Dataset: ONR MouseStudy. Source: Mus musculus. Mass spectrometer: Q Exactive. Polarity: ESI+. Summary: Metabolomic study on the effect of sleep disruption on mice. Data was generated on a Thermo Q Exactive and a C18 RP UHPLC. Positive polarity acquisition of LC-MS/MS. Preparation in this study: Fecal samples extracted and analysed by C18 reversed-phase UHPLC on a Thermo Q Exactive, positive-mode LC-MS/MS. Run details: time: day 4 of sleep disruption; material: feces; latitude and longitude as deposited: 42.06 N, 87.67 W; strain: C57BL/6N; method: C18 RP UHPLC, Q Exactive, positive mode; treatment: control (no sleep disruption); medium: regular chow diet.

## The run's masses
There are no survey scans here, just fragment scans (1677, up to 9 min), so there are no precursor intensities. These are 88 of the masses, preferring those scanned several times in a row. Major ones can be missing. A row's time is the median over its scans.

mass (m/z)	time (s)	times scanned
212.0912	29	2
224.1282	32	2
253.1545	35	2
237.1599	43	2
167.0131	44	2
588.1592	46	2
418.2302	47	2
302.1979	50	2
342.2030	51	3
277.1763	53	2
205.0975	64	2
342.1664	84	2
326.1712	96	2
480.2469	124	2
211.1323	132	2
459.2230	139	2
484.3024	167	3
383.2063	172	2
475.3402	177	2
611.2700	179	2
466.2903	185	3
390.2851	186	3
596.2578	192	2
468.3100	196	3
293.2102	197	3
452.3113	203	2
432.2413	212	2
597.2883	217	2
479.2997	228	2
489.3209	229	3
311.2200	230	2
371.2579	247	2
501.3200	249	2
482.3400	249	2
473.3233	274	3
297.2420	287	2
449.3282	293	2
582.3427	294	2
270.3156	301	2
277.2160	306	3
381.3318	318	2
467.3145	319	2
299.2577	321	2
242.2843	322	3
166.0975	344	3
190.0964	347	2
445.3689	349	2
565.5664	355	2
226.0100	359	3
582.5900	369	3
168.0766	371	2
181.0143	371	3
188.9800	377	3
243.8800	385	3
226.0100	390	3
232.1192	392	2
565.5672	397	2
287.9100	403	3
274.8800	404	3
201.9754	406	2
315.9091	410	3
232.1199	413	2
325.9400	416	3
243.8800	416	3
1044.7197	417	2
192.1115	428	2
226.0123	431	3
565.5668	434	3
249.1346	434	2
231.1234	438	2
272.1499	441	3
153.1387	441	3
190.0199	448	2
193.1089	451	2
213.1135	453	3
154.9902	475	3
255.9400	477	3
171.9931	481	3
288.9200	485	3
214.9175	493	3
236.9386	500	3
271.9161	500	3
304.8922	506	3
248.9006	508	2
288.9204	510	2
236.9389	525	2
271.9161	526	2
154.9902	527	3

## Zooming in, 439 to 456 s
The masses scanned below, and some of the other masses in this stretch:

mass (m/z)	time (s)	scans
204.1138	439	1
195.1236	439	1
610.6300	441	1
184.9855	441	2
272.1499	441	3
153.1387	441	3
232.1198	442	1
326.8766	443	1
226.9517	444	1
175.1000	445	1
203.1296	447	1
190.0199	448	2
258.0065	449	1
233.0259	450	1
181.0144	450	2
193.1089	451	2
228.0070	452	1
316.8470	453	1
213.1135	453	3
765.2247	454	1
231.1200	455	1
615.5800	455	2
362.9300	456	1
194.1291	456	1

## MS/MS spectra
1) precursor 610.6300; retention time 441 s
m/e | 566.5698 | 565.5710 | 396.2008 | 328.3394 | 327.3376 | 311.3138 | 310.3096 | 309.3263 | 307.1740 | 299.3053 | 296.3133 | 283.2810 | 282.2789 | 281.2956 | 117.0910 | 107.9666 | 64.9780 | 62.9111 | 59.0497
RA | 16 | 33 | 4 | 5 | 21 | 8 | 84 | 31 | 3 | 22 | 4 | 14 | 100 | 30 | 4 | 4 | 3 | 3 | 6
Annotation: Losses from the precursor: C2H7N to 565.5710. Fragments with one fitting formula: 59.0497 C3H7O+.

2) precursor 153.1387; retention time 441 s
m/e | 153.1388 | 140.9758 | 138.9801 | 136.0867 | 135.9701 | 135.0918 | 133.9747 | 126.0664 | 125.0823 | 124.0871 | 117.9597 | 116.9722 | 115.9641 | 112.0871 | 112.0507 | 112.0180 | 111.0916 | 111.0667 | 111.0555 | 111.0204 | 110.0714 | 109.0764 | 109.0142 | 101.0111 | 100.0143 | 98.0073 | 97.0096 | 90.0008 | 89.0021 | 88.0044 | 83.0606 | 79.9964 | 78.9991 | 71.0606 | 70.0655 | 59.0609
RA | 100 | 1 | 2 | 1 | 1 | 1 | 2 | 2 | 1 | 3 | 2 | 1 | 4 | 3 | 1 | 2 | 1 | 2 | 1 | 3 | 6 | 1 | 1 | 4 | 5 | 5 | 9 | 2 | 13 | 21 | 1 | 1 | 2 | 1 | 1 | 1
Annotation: Tentative composition C9H17N2+. The call may need more than this one scan.

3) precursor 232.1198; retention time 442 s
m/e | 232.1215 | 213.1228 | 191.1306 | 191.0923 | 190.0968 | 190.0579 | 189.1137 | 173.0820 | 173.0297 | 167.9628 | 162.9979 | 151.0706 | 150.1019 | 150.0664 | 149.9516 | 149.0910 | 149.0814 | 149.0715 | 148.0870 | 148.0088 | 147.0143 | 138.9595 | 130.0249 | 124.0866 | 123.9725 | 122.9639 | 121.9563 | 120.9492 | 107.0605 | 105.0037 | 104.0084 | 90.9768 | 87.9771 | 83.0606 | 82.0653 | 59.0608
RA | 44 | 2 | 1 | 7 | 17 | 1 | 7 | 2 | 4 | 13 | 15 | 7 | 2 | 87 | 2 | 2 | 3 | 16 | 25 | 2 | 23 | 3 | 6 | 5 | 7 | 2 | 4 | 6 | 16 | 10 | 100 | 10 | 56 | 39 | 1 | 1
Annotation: Tentative composition C11H14N5O+. A better scan would help confirm this.

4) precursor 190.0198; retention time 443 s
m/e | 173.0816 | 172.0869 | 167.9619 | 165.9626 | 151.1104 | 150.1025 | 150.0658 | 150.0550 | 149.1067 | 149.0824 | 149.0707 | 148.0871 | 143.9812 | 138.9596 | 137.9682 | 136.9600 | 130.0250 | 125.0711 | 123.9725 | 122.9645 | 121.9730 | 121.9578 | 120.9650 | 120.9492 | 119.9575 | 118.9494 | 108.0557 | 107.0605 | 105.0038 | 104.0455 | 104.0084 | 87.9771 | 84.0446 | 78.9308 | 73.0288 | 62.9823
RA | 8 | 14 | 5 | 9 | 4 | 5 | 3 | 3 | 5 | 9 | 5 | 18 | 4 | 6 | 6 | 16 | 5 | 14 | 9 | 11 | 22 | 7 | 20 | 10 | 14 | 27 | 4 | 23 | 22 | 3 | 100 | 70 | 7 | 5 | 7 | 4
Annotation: Unassigned.

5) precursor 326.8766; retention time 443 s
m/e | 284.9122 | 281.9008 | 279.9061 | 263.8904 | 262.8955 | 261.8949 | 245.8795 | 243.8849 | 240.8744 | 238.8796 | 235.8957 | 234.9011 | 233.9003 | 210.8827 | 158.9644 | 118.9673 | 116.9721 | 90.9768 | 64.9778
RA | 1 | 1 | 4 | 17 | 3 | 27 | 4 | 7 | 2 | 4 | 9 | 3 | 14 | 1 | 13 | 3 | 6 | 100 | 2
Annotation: Reads as inorganic or metal-containing ion.

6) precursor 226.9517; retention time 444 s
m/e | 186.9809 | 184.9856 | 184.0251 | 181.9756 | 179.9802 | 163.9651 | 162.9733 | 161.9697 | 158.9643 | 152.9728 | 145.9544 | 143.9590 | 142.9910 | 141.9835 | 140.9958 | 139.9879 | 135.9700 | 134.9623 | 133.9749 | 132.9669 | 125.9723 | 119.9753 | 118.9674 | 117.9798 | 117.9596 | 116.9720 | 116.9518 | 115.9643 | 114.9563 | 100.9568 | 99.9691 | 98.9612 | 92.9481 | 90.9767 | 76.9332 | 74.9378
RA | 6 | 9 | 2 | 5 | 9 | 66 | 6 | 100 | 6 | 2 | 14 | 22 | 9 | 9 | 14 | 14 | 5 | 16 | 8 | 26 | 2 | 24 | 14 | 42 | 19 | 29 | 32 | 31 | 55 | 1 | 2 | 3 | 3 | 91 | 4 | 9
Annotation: Reads as salt cluster ion.

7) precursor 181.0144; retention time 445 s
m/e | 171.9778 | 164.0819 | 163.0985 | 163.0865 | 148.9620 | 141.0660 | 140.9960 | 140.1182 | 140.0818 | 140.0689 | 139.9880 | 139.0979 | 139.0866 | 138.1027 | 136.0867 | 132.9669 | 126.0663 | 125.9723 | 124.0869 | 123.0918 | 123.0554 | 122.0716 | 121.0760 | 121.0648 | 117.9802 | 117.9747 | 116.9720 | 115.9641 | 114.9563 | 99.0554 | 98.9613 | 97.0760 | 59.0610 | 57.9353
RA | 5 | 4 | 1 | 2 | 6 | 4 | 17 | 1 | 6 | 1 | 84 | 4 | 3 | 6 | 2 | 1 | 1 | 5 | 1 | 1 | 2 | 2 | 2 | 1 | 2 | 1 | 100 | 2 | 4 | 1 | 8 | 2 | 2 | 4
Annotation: Reads as inorganic or metal-containing ion.

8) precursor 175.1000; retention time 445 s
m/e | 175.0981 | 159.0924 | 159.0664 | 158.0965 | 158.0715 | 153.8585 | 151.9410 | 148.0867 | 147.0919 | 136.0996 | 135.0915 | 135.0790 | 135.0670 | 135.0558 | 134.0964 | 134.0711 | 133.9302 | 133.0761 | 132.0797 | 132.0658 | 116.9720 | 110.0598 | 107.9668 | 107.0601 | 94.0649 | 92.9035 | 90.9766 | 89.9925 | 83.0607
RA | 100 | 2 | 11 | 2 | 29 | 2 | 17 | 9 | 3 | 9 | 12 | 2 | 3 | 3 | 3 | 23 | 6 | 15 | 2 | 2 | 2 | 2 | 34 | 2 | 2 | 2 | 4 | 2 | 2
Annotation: Tentative composition C9H11N4+.
Fragment ions:
- 175.0981: C9H11N4+ precursor
- 159.0664: C8H7N4+ (loss of CH4)
- 158.0715: C9H8N3+ (loss of NH3)
- 148.0867: C8H10N3+ (loss of HCN)
- 135.0915: C8H11N2+ (loss of CN2)
- 135.0670: C6H7N4+ (loss of C3H4)
- 134.0711: C7H8N3+ (loss of C2H3N)
- 133.0761: C8H9N2+ (loss of CH2N2)
- 107.0601: C6H7N2+ (loss of C3H4N2)
- 94.0649: C6H8N+ (loss of C3H3N3)
- 83.0607: C4H7N2+ (loss of C5H4N2)

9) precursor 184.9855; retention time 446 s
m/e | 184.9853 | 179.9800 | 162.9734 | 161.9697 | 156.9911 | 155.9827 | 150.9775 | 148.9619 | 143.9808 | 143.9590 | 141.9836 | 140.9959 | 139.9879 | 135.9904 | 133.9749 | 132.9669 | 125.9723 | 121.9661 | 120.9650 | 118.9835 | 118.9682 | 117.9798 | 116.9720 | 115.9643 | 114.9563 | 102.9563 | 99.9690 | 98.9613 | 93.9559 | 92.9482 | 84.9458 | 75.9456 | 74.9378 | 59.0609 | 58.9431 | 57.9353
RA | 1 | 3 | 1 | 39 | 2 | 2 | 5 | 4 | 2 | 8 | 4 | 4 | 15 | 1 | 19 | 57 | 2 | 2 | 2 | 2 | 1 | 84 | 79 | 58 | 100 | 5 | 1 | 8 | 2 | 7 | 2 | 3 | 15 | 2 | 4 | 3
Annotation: Reads as inorganic or metal-containing ion.

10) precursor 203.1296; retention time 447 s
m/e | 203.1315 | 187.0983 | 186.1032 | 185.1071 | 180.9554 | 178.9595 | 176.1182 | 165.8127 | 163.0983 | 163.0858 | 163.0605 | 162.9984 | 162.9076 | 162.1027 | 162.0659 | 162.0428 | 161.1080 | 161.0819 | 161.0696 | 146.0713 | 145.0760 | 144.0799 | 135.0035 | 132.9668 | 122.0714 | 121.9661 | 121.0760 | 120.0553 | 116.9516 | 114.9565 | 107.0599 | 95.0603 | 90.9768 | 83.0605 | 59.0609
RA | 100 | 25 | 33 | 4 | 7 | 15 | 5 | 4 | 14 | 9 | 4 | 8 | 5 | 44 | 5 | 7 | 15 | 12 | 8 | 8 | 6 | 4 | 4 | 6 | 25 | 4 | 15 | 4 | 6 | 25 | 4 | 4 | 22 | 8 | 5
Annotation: Losses from the precursor: NH3 to 186.1032, HCN to 176.1182, C3H6 to 161.0819. Tentative formulas, best first: C11H15N4+ 0.82. Top candidate: [M+H]+ of C11H14N4. Under C11H15N4+: assigned product ions: 187.0983 C10H11N4+, 186.1032 C11H12N3+, 176.1182 C10H14N3+, 163.0983 C8H11N4+, 162.1027 C9H12N3+, 161.1080 C10H13N2+, 161.0819 C8H9N4+, 146.0713 C8H8N3+, 145.0760 C9H9N2+, 144.0799 C10H10N+, 122.0714 C6H8N3+, 121.0760 C7H9N2+, 120.0553 C6H6N3+, 107.0599 C6H7N2+, 95.0603 C5H7N2+, 83.0605 C4H7N2+, 59.0609 C2H7N2+.

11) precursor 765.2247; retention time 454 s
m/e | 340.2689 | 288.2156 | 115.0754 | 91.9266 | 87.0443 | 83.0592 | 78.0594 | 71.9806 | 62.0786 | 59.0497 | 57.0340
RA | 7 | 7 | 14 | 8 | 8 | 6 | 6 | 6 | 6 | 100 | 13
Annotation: Fragments with one fitting formula: 87.0443 C4H7O2+, 59.0497 C3H7O+, 57.0340 C3H5O+.

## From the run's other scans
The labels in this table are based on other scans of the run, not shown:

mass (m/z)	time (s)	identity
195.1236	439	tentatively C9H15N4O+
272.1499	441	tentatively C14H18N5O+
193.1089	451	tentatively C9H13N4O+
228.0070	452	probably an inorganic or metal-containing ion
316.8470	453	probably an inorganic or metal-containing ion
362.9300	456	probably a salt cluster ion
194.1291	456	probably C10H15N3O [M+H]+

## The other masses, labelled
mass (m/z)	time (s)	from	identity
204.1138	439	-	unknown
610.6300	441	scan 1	unknown
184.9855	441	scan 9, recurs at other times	probably an inorganic or metal-containing ion (perhaps background, or a peak's tail)
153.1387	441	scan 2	tentatively C9H17N2+
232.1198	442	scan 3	tentatively C11H14N5O+
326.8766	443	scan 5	probably an inorganic or metal-containing ion
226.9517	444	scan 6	probably a salt cluster ion
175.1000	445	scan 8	tentatively C9H11N4+
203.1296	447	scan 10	unknown
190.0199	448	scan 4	unknown
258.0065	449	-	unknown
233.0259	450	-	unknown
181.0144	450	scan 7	probably an inorganic or metal-containing ion
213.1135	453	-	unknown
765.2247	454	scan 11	unknown
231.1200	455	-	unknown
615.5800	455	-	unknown